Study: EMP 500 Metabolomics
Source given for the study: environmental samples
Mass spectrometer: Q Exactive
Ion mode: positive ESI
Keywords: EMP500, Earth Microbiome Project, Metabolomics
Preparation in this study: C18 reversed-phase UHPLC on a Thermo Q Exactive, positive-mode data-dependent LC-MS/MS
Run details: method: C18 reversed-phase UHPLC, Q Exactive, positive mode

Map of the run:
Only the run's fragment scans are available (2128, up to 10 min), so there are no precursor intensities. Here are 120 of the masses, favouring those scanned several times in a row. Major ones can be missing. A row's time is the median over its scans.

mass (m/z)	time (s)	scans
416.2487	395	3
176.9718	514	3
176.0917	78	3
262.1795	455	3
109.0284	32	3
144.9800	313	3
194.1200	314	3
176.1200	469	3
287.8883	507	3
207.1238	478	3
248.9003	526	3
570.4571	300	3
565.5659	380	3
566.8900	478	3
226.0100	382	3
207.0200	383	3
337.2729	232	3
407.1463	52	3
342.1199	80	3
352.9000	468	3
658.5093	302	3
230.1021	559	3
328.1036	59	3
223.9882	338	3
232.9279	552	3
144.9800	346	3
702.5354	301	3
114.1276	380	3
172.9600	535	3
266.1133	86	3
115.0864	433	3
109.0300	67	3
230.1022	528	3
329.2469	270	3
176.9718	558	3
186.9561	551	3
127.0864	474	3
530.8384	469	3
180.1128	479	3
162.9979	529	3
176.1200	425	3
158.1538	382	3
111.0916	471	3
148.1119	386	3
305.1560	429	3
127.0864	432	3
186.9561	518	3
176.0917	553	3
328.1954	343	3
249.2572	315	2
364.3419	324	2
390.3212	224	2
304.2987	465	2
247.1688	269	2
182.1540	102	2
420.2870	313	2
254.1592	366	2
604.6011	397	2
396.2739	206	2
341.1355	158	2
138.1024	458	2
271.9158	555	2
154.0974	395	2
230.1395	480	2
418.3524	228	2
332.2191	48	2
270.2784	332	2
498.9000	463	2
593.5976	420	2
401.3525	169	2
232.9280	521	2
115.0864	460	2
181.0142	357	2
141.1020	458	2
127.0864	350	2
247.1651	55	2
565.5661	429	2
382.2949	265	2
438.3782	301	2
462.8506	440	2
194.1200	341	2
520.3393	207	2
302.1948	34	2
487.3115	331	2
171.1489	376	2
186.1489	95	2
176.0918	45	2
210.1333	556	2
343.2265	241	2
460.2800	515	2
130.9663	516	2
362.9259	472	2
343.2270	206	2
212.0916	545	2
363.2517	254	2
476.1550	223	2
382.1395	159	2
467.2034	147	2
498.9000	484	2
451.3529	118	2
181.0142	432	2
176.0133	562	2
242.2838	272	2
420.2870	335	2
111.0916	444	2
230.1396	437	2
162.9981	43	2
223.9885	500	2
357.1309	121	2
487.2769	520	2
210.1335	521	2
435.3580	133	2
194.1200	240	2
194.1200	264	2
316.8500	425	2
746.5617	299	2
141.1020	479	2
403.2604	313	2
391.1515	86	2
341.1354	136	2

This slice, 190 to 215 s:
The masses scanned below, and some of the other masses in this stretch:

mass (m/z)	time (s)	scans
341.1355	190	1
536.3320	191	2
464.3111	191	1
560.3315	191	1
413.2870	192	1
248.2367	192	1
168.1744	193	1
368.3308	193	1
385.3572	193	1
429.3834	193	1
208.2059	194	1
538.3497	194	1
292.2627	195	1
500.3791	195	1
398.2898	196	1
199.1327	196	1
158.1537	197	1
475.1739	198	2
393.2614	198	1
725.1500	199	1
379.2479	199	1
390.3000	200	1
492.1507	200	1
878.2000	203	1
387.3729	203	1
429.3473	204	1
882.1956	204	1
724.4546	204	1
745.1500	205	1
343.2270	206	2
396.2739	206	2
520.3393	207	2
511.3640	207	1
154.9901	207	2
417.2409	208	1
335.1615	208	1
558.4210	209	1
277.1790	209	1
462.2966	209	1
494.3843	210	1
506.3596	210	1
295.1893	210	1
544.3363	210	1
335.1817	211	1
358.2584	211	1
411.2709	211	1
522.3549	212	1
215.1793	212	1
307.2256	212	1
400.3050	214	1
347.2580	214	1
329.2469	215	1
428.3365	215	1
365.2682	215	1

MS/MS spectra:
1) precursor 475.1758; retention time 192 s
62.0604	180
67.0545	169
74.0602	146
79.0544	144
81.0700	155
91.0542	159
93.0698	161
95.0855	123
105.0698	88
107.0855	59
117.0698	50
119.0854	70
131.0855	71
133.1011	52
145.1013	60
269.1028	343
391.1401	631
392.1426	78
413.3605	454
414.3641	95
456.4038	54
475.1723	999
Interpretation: Fragments with one fitting formula: 145.1013 C11H13+, 133.1011 C10H13+, 131.0855 C10H11+, 119.0854 C9H11+, 117.0698 C9H9+, 107.0855 C8H11+, 105.0698 C8H9+, 95.0855 C7H11+, 93.0698 C7H9+, 91.0542 C7H7+, 81.0700 C6H9+, 79.0544 C6H7+, 74.0602 C3H8NO+, 67.0545 C5H7+, 62.0604 C2H8NO+. Possible markers: 91.0542 (benzyl or tropylium).

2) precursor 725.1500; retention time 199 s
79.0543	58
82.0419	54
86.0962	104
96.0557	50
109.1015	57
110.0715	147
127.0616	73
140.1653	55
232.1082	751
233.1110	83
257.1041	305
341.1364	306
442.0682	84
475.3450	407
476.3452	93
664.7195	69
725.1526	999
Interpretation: Fragments with one fitting formula: 109.1015 C8H13+, 96.0557 C4H6N3+, 86.0962 C5H12N+, 79.0543 C6H7+.

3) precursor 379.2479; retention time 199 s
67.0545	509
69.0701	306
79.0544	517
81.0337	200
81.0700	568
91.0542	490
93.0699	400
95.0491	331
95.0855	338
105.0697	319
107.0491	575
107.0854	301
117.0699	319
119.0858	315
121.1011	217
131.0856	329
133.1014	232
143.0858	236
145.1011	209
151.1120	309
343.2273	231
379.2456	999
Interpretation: C22H35O5+; most likely C22H34O5 as [M+H]+. No structure assigned. (p = 0.82). Likely class: Fatty Acyls.
Assigned peaks: 67.0545 = C5H7+; 69.0701 = C5H9+; 79.0544 = C6H7+; 81.0337 = C5H5O+; 81.0700 = C6H9+; 91.0542 = C7H7+; 93.0699 = C7H9+; 95.0491 = C6H7O+; 95.0855 = C7H11+; 105.0697 = C8H9+; 107.0491 = C7H7O+; 107.0854 = C8H11+; 117.0699 = C9H9+; 119.0858 = C9H11+; 121.1011 = C9H13+; 131.0856 = C10H11+; 133.1014 = C10H13+; 143.0858 = C11H11+; 145.1011 = C11H13+; 151.1120 = C10H15O+; 343.2273 = C22H31O3+ loss of 2 H2O; 379.2456 = C22H35O5+ precursor

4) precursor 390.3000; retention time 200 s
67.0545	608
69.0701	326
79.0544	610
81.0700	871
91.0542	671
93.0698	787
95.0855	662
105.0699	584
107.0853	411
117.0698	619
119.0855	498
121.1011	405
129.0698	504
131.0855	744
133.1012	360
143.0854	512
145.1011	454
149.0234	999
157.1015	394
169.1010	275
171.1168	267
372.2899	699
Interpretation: C24H40NO3+; most likely C24H39NO3 as [M+H]+. No structure assigned. (p = 0.72).
Assigned peaks: 67.0545 = C5H7+; 69.0701 = C5H9+; 79.0544 = C6H7+; 81.0700 = C6H9+; 91.0542 = C7H7+; 93.0698 = C7H9+; 95.0855 = C7H11+; 105.0699 = C8H9+; 107.0853 = C8H11+; 117.0698 = C9H9+; 119.0855 = C9H11+; 121.1011 = C9H13+; 129.0698 = C10H9+; 131.0855 = C10H11+; 133.1012 = C10H13+; 143.0854 = C11H11+; 145.1011 = C11H13+; 149.0234 = C8H5O3+; 157.1015 = C12H13+; 169.1010 = C13H13+; 171.1168 = C13H15+; 372.2899 = C24H38NO2+ loss of H2O

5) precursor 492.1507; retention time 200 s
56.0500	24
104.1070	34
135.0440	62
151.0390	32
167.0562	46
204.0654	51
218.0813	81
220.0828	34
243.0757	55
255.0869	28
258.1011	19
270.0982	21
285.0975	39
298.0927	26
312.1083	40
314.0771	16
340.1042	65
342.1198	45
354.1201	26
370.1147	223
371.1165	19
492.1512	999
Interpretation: C24H22N5O7+; most likely C24H21N5O7 as [M+H]+. No structure assigned. (p = 0.98). Likely class: Carboxylic acids and derivatives.
Assigned peaks: 56.0500 = C3H6N+; 135.0440 = C8H7O2+; 151.0390 = C8H7O3+; 167.0562 = C6H7N4O2+; 204.0654 = C11H10NO3+; 218.0813 = C12H12NO3+; 220.0828 = C9H10N5O2+; 243.0757 = C13H11N2O3+; 314.0771 = C15H12N3O5+; 340.1042 = C16H14N5O4+; 342.1198 = C16H16N5O4+; 354.1201 = C17H16N5O4+; 370.1147 = C17H16N5O5+; 492.1512 = C24H22N5O7+ precursor
Structure candidates for C24H21N5O7 [M+H]+, most likely first: CN1C(=O)N=C(Nc2nc(Cc3ccc4c(c3)OCO4)c(Cc3ccc4c(c3O)OCO4)n2C)C1=O (in silico), p=0.09; CN1C(=O)N=C(Nc2nc(Cc3ccc4c(c3)OCO4)c(Cc3cc4c(cc3O)OCO4)n2C)C1=O (in silico), p=0.04; other, p=0.87

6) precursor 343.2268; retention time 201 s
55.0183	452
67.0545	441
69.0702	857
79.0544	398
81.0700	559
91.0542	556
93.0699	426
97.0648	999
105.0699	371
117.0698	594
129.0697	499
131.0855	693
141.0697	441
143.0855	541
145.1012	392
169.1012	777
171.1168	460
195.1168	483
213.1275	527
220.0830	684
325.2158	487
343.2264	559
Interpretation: The ion is C22H31O3+. (p = 1.00).
Assigned peaks: 55.0183 = C3H3O+; 67.0545 = C5H7+; 69.0702 = C5H9+; 79.0544 = C6H7+; 81.0700 = C6H9+; 91.0542 = C7H7+; 93.0699 = C7H9+; 97.0648 = C6H9O+; 105.0699 = C8H9+; 117.0698 = C9H9+; 129.0697 = C10H9+; 131.0855 = C10H11+; 141.0697 = C11H9+; 143.0855 = C11H11+; 145.1012 = C11H13+; 169.1012 = C13H13+; 171.1168 = C13H15+; 195.1168 = C15H15+; 213.1275 = C15H17O+; 325.2158 = C22H29O2+ loss of H2O; 343.2264 = C22H31O3+ precursor

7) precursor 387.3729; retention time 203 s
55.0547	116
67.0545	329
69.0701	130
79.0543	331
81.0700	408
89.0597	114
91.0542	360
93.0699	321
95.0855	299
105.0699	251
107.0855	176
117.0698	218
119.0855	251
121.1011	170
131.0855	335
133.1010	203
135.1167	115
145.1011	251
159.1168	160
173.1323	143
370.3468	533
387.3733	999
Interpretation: C26H47N2+; most likely C26H46N2 as [M+H]+. No structure assigned. (p = 0.94).
Assigned peaks: 55.0547 = C4H7+; 67.0545 = C5H7+; 69.0701 = C5H9+; 79.0543 = C6H7+; 81.0700 = C6H9+; 91.0542 = C7H7+; 93.0699 = C7H9+; 95.0855 = C7H11+; 105.0699 = C8H9+; 107.0855 = C8H11+; 117.0698 = C9H9+; 119.0855 = C9H11+; 121.1011 = C9H13+; 131.0855 = C10H11+; 133.1010 = C10H13+; 135.1167 = C10H15+; 145.1011 = C11H13+; 159.1168 = C12H15+; 173.1323 = C13H17+; 370.3468 = C26H44N+ loss of NH3; 387.3733 = C26H47N2+ precursor
Structure candidates for C26H46N2 [M+H]+, most likely first: NCCCCC=CCC=CCC=CCC=CCC=CCCCCCCCCN (in silico), p=0.13; other, p=0.87

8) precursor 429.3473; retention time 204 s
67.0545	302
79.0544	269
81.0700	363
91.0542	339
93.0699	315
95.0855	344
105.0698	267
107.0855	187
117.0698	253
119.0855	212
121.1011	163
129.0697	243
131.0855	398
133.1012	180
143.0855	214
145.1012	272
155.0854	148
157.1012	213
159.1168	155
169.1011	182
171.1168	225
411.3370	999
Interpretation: Best formula C27H44N2O2 as [M+H]+; not identified further.
Assigned peaks: 67.0545 = C5H7+; 79.0544 = C6H7+; 81.0700 = C6H9+; 91.0542 = C7H7+; 93.0699 = C7H9+; 95.0855 = C7H11+; 105.0698 = C8H9+; 107.0855 = C8H11+; 117.0698 = C9H9+; 119.0855 = C9H11+; 121.1011 = C9H13+; 129.0697 = C10H9+; 131.0855 = C10H11+; 133.1012 = C10H13+; 143.0855 = C11H11+; 145.1012 = C11H13+; 155.0854 = C12H11+; 157.1012 = C12H13+; 159.1168 = C12H15+; 169.1011 = C13H13+; 171.1168 = C13H15+; 411.3370 = C27H43N2O+ loss of H2O

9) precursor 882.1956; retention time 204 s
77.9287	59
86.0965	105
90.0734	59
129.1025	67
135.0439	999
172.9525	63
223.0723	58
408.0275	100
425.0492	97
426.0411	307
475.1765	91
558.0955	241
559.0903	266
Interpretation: Fragments with one fitting formula: 129.1025 C6H13N2O+, 86.0965 C5H12N+.

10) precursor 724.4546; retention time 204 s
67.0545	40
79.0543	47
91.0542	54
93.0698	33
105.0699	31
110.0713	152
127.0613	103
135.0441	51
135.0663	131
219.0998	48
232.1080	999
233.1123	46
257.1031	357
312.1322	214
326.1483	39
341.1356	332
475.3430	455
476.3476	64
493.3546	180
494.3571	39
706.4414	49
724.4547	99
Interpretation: Fragments with one fitting formula: 110.0713 C5H8N3+, 91.0542 C7H7+. Possible markers: 110.0713 (histidine immonium).

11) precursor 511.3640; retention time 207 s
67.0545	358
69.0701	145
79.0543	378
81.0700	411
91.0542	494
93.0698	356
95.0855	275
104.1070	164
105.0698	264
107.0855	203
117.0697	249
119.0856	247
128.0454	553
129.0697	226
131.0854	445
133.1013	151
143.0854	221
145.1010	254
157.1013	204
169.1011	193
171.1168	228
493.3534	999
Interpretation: Precursor loses H2O to 493.3534. Fragments with one fitting formula: 171.1168 C13H15+, 169.1011 C13H13+, 157.1013 C12H13+, 145.1010 C11H13+, 143.0854 C11H11+, 133.1013 C10H13+, 131.0854 C10H11+, 129.0697 C10H9+, 119.0856 C9H11+, 117.0697 C9H9+, 107.0855 C8H11+, 105.0698 C8H9+, 104.1070 C5H14NO+, 95.0855 C7H11+, 93.0698 C7H9+, 91.0542 C7H7+, 81.0700 C6H9+, 79.0543 C6H7+, 69.0701 C5H9+, 67.0545 C5H7+. Possible markers: 104.1070 (choline), 91.0542 (benzyl or tropylium). Candidate ion formulas, none certain: C30H47N4O3+, score 0.12.

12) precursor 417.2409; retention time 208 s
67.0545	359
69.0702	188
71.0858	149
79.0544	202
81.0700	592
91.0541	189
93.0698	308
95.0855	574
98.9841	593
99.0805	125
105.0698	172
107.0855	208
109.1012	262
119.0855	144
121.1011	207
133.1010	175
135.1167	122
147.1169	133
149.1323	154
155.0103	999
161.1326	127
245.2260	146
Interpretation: Ion formula probably C21H38O6P+. (p = 0.64).
Assigned peaks: 67.0545 = C5H7+; 69.0702 = C5H9+; 71.0858 = C5H11+; 79.0544 = C6H7+; 81.0700 = C6H9+; 91.0541 = C7H7+; 93.0698 = C7H9+; 95.0855 = C7H11+; 98.9841 = H4O4P+; 99.0805 = C6H11O+; 105.0698 = C8H9+; 107.0855 = C8H11+; 109.1012 = C8H13+; 119.0855 = C9H11+; 121.1011 = C9H13+; 133.1010 = C10H13+; 135.1167 = C10H15+; 147.1169 = C11H15+; 149.1323 = C11H17+; 155.0103 = C3H8O5P+; 161.1326 = C12H17+; 245.2260 = C18H29+
Structure candidates for C21H37O6P [M+H]+, most likely first: CPA(18:2(9Z,12Z)/0:0), CCCCCC=CCC=CCCCCCCCC(=O)OCC1COP(=O)(O)O1, p=0.25; other, p=0.75

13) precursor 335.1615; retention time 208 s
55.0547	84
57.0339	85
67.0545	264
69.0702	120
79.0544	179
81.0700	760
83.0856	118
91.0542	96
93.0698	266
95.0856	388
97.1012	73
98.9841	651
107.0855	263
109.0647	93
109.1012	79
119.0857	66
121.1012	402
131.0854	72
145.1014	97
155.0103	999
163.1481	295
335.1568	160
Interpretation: Ion formula probably C17H28KO4+. Another ion of the same compound would help confirm this. (p = 0.59).
Assigned peaks: 55.0547 = C4H7+; 57.0339 = C3H5O+; 67.0545 = C5H7+; 69.0702 = C5H9+; 79.0544 = C6H7+; 81.0700 = C6H9+; 83.0856 = C6H11+; 91.0542 = C7H7+; 93.0698 = C7H9+; 95.0856 = C7H11+; 97.1012 = C7H13+; 98.9841 = C2H4KO2+; 107.0855 = C8H11+; 109.0647 = C7H9O+; 109.1012 = C8H13+; 119.0857 = C9H11+; 121.1012 = C9H13+; 131.0854 = C10H11+; 145.1014 = C11H13+; 155.0103 = C5H8KO3+; 163.1481 = C12H19+

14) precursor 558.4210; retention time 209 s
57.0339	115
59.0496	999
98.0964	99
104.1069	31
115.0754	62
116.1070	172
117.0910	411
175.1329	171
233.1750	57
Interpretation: C27H56O10, seen as [M+NH4]+; assigned to PPG (9), CC(O)COC(C)COC(C)COC(C)COC(C)COC(C)COC(C)COC(C)COC(C)CO. (p = 0.95). Likely class: Organooxygen compounds.
Assigned peaks: 57.0339 = C3H5O+; 59.0496 = C3H7O+; 115.0754 = C6H11O2+; 117.0910 = C6H13O2+; 175.1329 = C9H19O3+; 233.1750 = C12H25O4+
Structure candidates for C27H56O10 [M+NH4]+, most likely first: PPG (9), CC(O)COC(C)COC(C)COC(C)COC(C)COC(C)COC(C)COC(C)COC(C)CO, p=0.95; other, p=0.05

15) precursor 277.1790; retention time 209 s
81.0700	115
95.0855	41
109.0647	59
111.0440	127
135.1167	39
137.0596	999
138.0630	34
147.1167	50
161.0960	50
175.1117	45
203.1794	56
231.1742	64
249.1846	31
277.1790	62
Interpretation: The ion is C17H25O3+. (p = 1.00).
Assigned peaks: 81.0700 = C6H9+; 95.0855 = C7H11+; 109.0647 = C7H9O+; 111.0440 = C6H7O2+; 137.0596 = C8H9O2+; 147.1167 = C11H15+; 161.0960 = C11H13O+; 175.1117 = C12H15O+; 203.1794 = C15H23+ loss of C2H2O3; 231.1742 = C16H23O+ loss of CH2O2; 277.1790 = C17H25O3+ precursor

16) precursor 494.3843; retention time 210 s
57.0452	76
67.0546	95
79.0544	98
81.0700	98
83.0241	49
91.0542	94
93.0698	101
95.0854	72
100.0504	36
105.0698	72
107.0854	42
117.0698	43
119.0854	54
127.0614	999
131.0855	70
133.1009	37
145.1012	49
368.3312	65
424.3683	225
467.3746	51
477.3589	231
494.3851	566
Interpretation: Ion formula probably C30H48N5O+. (p = 0.66).
Assigned peaks: 57.0452 = C2H5N2+; 67.0546 = C5H7+; 79.0544 = C6H7+; 81.0700 = C6H9+; 83.0241 = C3H3N2O+; 91.0542 = C7H7+; 93.0698 = C7H9+; 95.0854 = C7H11+; 105.0698 = C8H9+; 107.0854 = C8H11+; 117.0698 = C9H9+; 119.0854 = C9H11+; 127.0614 = C4H7N4O+; 131.0855 = C10H11+; 145.1012 = C11H13+; 368.3312 = C26H42N+; 424.3683 = C28H46N3+ loss of C2H2N2O; 467.3746 = C29H47N4O+ loss of HCN; 477.3589 = C30H45N4O+ loss of NH3; 494.3851 = C30H48N5O+ precursor

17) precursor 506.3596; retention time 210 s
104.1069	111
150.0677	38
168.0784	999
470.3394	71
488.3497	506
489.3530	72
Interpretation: The ion is C26H53NO6P+. (p = 0.99).
Assigned peaks: 104.1069 = C5H14NO+; 168.0784 = C5H15NO3P+; 470.3394 = C26H49NO4P+ loss of 2 H2O; 488.3497 = C26H51NO5P+ loss of H2O

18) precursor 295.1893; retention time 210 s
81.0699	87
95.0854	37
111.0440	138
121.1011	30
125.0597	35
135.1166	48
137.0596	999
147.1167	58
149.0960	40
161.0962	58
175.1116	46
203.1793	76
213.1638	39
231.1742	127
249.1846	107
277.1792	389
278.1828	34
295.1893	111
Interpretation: The ion is C17H27O4+. (p = 0.99).
Assigned peaks: 81.0699 = C6H9+; 111.0440 = C6H7O2+; 135.1166 = C10H15+; 137.0596 = C8H9O2+; 147.1167 = C11H15+; 149.0960 = C10H13O+; 161.0962 = C11H13O+; 175.1116 = C12H15O+; 203.1793 = C15H23+ loss of C2H4O4; 231.1742 = C16H23O+ loss of CH2O2 + H2O; 249.1846 = C16H25O2+ loss of CH2O2; 277.1792 = C17H25O3+ loss of H2O; 295.1893 = C17H27O4+ precursor

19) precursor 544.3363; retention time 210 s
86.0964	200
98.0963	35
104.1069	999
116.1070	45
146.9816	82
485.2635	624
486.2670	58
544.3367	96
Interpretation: C26H52NNaO7P+; most likely C26H52NO7P as [M+Na]+. No structure assigned. (p = 0.99). Likely class: Glycerophospholipids.
Assigned peaks: 86.0964 = C5H12N+; 104.1069 = C5H14NO+; 116.1070 = C6H14NO+; 146.9816 = C2H5NaO4P+; 485.2635 = C23H43NaO7P+ loss of C3H9N; 544.3367 = C26H52NNaO7P+ precursor

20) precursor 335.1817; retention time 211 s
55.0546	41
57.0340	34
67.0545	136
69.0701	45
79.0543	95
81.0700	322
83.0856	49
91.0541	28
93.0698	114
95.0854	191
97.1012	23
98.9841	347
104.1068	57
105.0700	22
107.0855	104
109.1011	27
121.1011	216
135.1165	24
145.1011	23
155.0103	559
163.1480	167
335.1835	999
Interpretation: C17H28NaO5+; most likely C17H28O5 as [M+Na]+. No structure assigned. A better scan would help confirm this. (p = 0.76).
Assigned peaks: 55.0546 = C4H7+; 57.0340 = C3H5O+; 67.0545 = C5H7+; 69.0701 = C5H9+; 79.0543 = C6H7+; 81.0700 = C6H9+; 83.0856 = C6H11+; 91.0541 = C7H7+; 93.0698 = C7H9+; 95.0854 = C7H11+; 97.1012 = C7H13+; 107.0855 = C8H11+; 109.1011 = C8H13+; 121.1011 = C9H13+; 135.1165 = C10H15+; 145.1011 = C11H13+; 163.1480 = C12H19+; 335.1835 = C17H28NaO5+ precursor

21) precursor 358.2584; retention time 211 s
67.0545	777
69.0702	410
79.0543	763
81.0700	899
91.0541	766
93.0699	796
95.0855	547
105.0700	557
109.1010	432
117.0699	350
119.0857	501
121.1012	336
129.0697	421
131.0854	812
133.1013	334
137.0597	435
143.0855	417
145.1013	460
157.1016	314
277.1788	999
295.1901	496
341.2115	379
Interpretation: C19H36NO5+; most likely C19H32O5 as [M+NH4]+. No structure assigned. (p = 0.85).
Assigned peaks: 67.0545 = C5H7+; 69.0702 = C5H9+; 79.0543 = C6H7+; 81.0700 = C6H9+; 91.0541 = C7H7+; 93.0699 = C7H9+; 95.0855 = C7H11+; 105.0700 = C8H9+; 109.1010 = C8H13+; 117.0699 = C9H9+; 119.0857 = C9H11+; 121.1012 = C9H13+; 129.0697 = C10H9+; 131.0854 = C10H11+; 133.1013 = C10H13+; 137.0597 = C8H9O2+; 143.0855 = C11H11+; 145.1013 = C11H13+; 157.1016 = C12H13+; 277.1788 = C17H25O3+; 295.1901 = C17H27O4+

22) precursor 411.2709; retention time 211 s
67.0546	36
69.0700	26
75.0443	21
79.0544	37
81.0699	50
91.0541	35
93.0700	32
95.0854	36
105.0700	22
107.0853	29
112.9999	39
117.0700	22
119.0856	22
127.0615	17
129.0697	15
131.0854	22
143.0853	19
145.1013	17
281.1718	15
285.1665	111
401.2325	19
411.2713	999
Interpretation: Ion formula probably C21H40NaO6+. Another ion of the same compound would help confirm this. (p = 0.84).
Assigned peaks: 67.0546 = C5H7+; 69.0700 = C5H9+; 75.0443 = C3H7O2+; 79.0544 = C6H7+; 81.0699 = C6H9+; 91.0541 = C7H7+; 93.0700 = C7H9+; 95.0854 = C7H11+; 105.0700 = C8H9+; 107.0853 = C8H11+; 117.0700 = C9H9+; 119.0856 = C9H11+; 129.0697 = C10H9+; 131.0854 = C10H11+; 143.0853 = C11H11+; 145.1013 = C11H13+; 281.1718 = C14H26NaO4+; 285.1665 = C13H26NaO5+; 411.2713 = C21H40NaO6+ precursor

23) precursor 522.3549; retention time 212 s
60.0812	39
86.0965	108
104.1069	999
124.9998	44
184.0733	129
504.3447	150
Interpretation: Appears at about the same time as scan 19, and the two masses fit one molecule, C26H52NO7P, as [M+Na]+ there and [M+H]+ here. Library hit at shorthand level: LPC 18:1 | C26H52NO7P | [M+H]+. Belongs to lysophosphatidylcholine.
Assigned peaks: 60.0812 = C3H10N+; 86.0965 = C5H12N+; 104.1069 = C5H14NO+; 124.9998 = C2H6O4P+; 184.0733 = C5H15NO4P+; 504.3447 = C26H51NO6P+ loss of H2O

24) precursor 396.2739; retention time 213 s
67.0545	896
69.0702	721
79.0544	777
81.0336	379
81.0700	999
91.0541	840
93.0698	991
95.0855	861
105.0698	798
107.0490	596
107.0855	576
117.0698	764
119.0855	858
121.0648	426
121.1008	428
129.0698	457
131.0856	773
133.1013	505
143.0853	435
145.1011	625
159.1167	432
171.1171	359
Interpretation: C22H38NO5+; most likely C22H34O5 as [M+NH4]+. No structure assigned. (p = 0.97).
Assigned peaks: 67.0545 = C5H7+; 69.0702 = C5H9+; 79.0544 = C6H7+; 81.0336 = C5H5O+; 81.0700 = C6H9+; 91.0541 = C7H7+; 93.0698 = C7H9+; 95.0855 = C7H11+; 105.0698 = C8H9+; 107.0490 = C7H7O+; 107.0855 = C8H11+; 117.0698 = C9H9+; 119.0855 = C9H11+; 121.0648 = C8H9O+; 121.1008 = C9H13+; 129.0698 = C10H9+; 131.0856 = C10H11+; 133.1013 = C10H13+; 143.0853 = C11H11+; 145.1011 = C11H13+; 159.1167 = C12H15+; 171.1171 = C13H15+
Structure candidates for C22H34O5 [M+NH4]+, most likely first: CC(=O)OCC1=CC(=O)CC2C1(C)CCC(C)C2(C)CCC(C)CC(=O)O, p=0.17; other, p=0.83

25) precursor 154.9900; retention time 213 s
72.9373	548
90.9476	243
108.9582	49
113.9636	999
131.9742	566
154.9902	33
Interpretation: Likely inorganic or metal-containing ion. (p = 0.80)

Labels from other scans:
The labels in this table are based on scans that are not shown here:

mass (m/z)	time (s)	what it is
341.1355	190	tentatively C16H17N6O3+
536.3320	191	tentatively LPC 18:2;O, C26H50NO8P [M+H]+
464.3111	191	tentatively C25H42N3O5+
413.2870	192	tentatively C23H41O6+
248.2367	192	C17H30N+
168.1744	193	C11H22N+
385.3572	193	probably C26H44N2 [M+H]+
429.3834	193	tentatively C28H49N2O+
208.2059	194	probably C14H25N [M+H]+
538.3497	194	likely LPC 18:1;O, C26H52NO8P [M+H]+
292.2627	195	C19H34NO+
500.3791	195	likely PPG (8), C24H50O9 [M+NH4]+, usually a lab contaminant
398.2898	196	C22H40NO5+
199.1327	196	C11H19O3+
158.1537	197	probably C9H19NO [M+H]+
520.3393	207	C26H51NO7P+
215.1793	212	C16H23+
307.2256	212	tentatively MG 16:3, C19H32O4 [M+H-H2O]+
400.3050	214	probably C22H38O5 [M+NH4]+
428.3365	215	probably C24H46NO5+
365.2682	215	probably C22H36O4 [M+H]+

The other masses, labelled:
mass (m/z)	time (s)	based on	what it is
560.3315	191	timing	probably [M+Na]+ of the molecule that gives 538.3497 (likely LPC 18:1;O)
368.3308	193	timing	probably [M+H-NH3]+ of the molecule that gives 385.3572 (C26H44N2)
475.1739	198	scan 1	unassigned
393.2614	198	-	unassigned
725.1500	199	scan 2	unassigned
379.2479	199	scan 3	probably C22H34O5 [M+H]+
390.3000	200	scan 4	probably C24H39NO3 [M+H]+
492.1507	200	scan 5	probably C24H21N5O7 [M+H]+
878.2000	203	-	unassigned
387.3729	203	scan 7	probably C26H46N2 [M+H]+
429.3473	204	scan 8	probably C27H44N2O2 [M+H]+
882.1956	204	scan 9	unassigned
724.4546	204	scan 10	unassigned
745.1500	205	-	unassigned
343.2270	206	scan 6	C22H31O3+
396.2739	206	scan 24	probably C22H34O5 [M+NH4]+
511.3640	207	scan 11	unassigned
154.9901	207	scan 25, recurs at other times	probably an inorganic or metal-containing ion (perhaps background, or a peak's tail)
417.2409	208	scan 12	tentatively C21H38O6P+
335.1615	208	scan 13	tentatively C17H28KO4+
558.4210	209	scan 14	PPG (9), C27H56O10 [M+NH4]+, usually a lab contaminant
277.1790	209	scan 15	C17H25O3+
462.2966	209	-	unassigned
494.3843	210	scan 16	tentatively C30H48N5O+
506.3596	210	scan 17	C26H53NO6P+
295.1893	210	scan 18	C17H27O4+
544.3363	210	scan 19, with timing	probably [M+Na]+ of the molecule that gives 522.3549 (putatively LPC 18:1)
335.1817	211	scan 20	probably C17H28O5 [M+Na]+
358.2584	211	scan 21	probably C19H32O5 [M+NH4]+
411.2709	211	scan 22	tentatively C21H40NaO6+
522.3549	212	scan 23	putatively LPC 18:1, C26H52NO7P [M+H]+
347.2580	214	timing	probably [M+H-H2O]+ of the molecule that gives 365.2682 (C22H36O4)
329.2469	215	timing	probably [M+H-2H2O]+ of the molecule that gives 365.2682 (C22H36O4)

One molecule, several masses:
- At 193 s, 2 masses probably come from one molecule, C26H44N2: 385.3572 [M+H]+ and 368.3308 [M+H-NH3]+.
- At 194 s, 2 masses probably come from one molecule, likely LPC 18:1;O (C26H52NO8P): 538.3497 [M+H]+ and 560.3315 [M+Na]+.
- At 212 s, 2 masses probably come from one molecule, putatively LPC 18:1 (C26H52NO7P): 522.3549 [M+H]+ and 544.3363 [M+Na]+.
- At 215 s, 3 masses probably come from one molecule, C22H36O4: 365.2682 [M+H]+, 347.2580 [M+H-H2O]+ and 329.2469 [M+H-2H2O]+.